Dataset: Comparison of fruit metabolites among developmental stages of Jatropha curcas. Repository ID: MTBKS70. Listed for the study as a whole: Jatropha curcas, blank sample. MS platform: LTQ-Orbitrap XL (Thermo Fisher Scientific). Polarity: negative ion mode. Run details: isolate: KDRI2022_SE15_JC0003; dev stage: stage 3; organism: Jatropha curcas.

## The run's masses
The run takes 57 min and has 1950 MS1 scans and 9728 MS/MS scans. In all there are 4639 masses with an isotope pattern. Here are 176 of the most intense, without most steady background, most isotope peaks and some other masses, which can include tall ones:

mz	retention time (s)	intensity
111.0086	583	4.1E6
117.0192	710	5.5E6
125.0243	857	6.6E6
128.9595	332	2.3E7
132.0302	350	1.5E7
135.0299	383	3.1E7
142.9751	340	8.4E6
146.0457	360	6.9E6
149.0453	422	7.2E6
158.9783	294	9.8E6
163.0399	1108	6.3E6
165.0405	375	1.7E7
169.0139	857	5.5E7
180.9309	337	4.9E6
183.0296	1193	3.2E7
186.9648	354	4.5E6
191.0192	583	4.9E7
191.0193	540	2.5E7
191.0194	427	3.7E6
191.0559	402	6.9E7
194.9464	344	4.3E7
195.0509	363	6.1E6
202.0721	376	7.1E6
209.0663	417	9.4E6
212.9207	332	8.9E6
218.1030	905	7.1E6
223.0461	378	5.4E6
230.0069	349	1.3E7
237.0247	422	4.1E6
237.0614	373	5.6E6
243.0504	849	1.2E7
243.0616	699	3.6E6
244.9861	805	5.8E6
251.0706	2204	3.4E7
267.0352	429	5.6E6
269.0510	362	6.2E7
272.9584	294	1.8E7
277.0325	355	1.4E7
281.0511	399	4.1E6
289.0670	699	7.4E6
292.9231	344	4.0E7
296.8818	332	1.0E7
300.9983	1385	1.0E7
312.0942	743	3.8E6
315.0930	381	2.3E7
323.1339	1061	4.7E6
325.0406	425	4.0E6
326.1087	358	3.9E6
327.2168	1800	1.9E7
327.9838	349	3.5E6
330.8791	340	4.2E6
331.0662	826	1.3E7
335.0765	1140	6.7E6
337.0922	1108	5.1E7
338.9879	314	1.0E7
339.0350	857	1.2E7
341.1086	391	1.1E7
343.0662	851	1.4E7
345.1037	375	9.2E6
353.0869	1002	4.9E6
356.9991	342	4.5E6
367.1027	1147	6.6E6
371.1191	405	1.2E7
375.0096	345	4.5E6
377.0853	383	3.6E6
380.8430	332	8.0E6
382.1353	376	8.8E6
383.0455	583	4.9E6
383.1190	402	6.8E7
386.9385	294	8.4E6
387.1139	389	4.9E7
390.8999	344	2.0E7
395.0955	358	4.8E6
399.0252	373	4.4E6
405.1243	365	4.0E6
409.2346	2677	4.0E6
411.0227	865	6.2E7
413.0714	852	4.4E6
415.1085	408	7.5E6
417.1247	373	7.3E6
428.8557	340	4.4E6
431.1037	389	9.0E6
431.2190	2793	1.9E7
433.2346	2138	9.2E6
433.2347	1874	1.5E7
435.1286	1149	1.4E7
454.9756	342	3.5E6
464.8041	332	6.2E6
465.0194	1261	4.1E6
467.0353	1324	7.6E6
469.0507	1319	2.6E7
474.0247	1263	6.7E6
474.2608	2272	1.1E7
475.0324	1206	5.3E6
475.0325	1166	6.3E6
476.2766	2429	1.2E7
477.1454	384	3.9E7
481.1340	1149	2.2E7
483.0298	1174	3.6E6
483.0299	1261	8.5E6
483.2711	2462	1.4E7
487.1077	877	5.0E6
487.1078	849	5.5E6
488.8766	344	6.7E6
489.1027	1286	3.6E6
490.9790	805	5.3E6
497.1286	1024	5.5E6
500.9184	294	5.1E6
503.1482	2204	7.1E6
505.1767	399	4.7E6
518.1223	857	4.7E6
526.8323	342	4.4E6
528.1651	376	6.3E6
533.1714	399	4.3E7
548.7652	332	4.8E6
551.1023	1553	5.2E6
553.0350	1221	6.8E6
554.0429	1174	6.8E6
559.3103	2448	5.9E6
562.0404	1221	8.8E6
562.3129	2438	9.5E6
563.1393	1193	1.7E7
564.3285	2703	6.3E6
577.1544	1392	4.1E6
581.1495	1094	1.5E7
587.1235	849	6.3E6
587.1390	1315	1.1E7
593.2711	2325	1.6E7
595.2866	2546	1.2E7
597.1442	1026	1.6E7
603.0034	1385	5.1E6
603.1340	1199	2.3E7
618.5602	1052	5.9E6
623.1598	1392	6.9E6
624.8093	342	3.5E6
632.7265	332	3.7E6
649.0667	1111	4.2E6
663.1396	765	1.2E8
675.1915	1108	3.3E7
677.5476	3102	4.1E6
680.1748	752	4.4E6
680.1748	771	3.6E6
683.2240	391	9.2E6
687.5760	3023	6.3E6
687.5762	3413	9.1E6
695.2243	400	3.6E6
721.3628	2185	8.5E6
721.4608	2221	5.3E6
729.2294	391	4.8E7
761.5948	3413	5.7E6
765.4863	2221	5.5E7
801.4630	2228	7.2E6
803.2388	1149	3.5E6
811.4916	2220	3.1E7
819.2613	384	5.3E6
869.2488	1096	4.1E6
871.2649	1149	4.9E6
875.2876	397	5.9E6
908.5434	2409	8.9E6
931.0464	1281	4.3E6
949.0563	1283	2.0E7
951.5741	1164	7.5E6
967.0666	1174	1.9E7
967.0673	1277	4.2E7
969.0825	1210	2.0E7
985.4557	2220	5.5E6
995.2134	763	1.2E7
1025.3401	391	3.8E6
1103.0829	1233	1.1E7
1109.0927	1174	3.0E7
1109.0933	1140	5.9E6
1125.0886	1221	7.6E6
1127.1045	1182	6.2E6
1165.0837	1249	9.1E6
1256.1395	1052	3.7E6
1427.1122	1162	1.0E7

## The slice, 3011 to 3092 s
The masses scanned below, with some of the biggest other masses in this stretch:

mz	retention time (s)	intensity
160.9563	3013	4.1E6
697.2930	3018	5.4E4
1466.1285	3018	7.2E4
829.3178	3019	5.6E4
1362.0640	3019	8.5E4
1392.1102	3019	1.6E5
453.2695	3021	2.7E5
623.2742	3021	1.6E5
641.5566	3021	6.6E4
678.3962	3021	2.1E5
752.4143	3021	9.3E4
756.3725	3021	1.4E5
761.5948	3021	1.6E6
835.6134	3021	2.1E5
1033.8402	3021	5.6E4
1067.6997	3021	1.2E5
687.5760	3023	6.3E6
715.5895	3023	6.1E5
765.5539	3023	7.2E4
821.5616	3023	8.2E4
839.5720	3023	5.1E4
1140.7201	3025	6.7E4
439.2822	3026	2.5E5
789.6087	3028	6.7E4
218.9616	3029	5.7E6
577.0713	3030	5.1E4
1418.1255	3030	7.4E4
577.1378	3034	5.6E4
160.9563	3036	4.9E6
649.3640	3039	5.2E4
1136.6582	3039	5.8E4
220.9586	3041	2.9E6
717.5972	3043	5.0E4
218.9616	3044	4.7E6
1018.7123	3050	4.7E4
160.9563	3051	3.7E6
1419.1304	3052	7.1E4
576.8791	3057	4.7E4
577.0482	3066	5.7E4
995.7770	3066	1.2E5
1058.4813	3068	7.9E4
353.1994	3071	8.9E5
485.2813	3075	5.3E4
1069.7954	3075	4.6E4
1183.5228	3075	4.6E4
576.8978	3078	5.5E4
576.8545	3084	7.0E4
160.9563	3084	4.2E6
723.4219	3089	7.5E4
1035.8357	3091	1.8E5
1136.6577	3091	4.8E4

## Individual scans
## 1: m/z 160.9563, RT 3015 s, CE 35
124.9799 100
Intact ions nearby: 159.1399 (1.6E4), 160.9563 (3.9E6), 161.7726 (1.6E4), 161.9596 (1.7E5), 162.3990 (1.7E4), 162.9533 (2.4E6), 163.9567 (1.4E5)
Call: Composition C6H3Cl2O-; not identified further. Possibly formed in the source. Confidence 0.94.

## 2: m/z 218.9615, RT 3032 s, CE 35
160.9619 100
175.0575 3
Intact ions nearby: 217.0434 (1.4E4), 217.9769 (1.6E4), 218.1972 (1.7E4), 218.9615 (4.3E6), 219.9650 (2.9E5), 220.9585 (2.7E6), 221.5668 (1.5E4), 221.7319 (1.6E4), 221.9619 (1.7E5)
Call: Composition C8H5Cl2O3-; not identified further. Much of the strong signal is not assigned to this ion.

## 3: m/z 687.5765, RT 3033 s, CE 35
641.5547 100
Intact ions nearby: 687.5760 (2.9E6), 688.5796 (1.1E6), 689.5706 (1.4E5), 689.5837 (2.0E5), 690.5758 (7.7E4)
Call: Likely inorganic or metal-containing ion. A better scan would help confirm this. Confidence 0.78.

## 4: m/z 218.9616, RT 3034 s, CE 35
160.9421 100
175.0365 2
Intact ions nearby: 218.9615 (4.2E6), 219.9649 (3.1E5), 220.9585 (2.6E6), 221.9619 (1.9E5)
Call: Best ion formula, uncertain: C8H5Cl2O3-. A better scan would help confirm this. Much of the strong signal is not assigned to this ion.

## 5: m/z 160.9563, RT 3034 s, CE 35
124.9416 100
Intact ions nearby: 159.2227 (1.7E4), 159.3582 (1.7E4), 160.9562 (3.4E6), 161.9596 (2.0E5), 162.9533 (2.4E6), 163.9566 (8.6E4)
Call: Best ion formula, uncertain: C6H3Cl2O-. A better scan would help confirm this. Much of the strong signal is not assigned to this ion.

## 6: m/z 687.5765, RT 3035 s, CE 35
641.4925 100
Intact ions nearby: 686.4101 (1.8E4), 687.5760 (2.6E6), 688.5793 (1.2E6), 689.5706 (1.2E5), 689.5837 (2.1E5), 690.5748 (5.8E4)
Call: Likely inorganic or metal-containing ion. A better scan would help confirm this. Confidence 0.78.

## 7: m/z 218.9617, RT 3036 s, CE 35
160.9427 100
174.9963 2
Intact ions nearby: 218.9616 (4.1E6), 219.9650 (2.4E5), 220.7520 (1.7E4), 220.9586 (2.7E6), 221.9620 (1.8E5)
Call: Best ion formula, uncertain: C8H5Cl2O3-. A better scan would help confirm this. Much of the strong signal is not assigned to this ion.

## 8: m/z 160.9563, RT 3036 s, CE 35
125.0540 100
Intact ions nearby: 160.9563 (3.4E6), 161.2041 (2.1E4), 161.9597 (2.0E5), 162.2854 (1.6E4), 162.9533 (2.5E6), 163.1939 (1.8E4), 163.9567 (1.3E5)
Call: Best ion formula, uncertain: C6H3Cl2O-. A better scan would help confirm this. Much of the strong signal is not assigned to this ion.

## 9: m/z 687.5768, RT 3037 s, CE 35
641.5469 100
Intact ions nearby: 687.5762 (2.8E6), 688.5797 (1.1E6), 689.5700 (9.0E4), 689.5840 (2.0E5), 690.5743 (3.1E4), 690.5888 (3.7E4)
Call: Likely inorganic or metal-containing ion. A better scan would help confirm this. Confidence 0.78.

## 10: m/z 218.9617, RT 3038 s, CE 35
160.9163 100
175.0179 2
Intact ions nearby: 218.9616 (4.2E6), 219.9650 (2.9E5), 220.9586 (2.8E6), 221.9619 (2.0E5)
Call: Best ion formula, uncertain: C8H5Cl2O3-. A better scan would help confirm this. Much of the strong signal is not assigned to this ion.

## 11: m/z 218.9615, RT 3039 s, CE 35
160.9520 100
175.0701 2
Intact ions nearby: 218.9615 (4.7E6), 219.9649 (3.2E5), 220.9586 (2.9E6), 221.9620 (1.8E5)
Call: Composition C8H5Cl2O3-; not identified further. A better scan would help confirm this. Much of the strong signal is not assigned to this ion.

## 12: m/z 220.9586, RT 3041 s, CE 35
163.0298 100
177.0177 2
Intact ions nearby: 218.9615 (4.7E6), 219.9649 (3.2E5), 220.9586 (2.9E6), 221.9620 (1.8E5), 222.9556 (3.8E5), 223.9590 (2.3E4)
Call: Best ion formula, uncertain: C8H5Cl2O3-. The selected precursor is its M+2 isotope peak.

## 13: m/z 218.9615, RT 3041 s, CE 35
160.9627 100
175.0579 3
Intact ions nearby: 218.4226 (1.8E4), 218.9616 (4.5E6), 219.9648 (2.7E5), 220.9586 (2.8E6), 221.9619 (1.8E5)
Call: Composition C8H5Cl2O3-; not identified further. Much of the strong signal is not assigned to this ion.

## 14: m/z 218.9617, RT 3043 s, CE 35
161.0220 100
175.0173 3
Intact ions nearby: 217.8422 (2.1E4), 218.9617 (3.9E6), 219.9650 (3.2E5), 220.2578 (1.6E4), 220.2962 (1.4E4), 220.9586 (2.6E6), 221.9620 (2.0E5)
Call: Composition C8H5Cl2O3-; not identified further. A better scan would help confirm this. Much of the strong signal is not assigned to this ion.

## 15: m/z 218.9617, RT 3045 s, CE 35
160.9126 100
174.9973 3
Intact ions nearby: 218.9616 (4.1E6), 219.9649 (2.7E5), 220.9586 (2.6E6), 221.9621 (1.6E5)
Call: Best ion formula, uncertain: C8H5Cl2O3-. A better scan would help confirm this. Much of the strong signal is not assigned to this ion.

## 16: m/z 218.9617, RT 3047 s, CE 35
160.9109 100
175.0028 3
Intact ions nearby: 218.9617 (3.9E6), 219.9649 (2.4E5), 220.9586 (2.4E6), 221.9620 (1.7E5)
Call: Best ion formula, uncertain: C8H5Cl2O3-. A better scan would help confirm this. Much of the strong signal is not assigned to this ion.

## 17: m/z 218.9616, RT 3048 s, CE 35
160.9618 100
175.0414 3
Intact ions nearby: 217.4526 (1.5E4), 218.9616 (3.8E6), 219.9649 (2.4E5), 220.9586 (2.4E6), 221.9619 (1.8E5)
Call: Composition C8H5Cl2O3-; not identified further. Much of the strong signal is not assigned to this ion.

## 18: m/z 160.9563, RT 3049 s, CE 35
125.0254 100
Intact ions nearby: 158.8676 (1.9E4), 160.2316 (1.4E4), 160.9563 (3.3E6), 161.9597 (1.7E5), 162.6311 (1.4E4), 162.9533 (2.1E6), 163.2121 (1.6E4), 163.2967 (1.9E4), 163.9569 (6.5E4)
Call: Best ion formula, uncertain: C6H3Cl2O-. A better scan would help confirm this. Much of the strong signal is not assigned to this ion.

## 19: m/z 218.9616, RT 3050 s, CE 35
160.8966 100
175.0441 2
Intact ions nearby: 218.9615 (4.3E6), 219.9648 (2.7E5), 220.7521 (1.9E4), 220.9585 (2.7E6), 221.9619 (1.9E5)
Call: Best ion formula, uncertain: C8H5Cl2O3-. A better scan would help confirm this. Much of the strong signal is not assigned to this ion.

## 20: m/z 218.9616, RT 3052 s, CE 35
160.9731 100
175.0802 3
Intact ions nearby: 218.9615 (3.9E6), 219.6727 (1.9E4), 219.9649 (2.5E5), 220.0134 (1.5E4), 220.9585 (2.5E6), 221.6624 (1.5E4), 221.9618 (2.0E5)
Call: Best ion formula, uncertain: C8H5Cl2O3-. A better scan would help confirm this. Much of the strong signal is not assigned to this ion.

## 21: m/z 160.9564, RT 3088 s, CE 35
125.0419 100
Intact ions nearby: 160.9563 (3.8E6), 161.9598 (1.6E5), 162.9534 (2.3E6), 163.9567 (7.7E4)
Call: Best ion formula, uncertain: C6H3Cl2O-. A better scan would help confirm this. Much of the strong signal is not assigned to this ion.

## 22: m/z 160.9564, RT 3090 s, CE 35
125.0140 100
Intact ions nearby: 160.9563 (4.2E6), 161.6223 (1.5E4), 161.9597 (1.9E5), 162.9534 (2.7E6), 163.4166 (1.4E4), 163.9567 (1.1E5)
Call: Best ion formula, uncertain: C6H3Cl2O-. A better scan would help confirm this. Much of the strong signal is not assigned to this ion.

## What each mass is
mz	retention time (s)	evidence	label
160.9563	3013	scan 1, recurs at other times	probably C6H3Cl2O- (perhaps background, or a peak's tail)
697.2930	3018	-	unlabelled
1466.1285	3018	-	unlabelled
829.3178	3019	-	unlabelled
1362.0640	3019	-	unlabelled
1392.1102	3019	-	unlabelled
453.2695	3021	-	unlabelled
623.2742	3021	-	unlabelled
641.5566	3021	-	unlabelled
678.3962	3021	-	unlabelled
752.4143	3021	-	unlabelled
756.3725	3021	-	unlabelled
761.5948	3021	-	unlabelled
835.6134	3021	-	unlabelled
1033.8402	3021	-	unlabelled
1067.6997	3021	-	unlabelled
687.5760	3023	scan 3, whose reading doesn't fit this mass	unlabelled
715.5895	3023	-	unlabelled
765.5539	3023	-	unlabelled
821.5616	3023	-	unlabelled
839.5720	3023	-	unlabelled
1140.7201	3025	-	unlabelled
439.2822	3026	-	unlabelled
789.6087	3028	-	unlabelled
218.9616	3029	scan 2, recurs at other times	probably C8H5Cl2O3- (the spectrum may be mixed) (perhaps background, or a peak's tail)
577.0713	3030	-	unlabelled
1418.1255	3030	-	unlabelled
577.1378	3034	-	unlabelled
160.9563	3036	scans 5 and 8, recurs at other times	tentatively C6H3Cl2O- (the spectrum may be mixed) (perhaps background, or a peak's tail)
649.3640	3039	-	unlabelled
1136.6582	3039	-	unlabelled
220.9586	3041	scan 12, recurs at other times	perhaps an isotope peak of C8H5Cl2O3- (perhaps background, or a peak's tail)
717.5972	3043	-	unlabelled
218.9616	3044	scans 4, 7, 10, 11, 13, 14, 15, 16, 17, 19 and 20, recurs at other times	tentatively C8H5Cl2O3- (the spectrum may be mixed) (perhaps background, or a peak's tail)
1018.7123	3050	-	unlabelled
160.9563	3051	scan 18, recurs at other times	tentatively C6H3Cl2O- (the spectrum may be mixed) (perhaps background, or a peak's tail)
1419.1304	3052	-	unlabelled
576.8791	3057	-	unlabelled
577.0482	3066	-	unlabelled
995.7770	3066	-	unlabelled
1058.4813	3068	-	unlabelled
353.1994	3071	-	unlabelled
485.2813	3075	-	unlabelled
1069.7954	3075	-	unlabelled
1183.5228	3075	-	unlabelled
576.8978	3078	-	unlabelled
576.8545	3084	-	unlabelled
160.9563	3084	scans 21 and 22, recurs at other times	tentatively C6H3Cl2O- (the spectrum may be mixed) (perhaps background, or a peak's tail)
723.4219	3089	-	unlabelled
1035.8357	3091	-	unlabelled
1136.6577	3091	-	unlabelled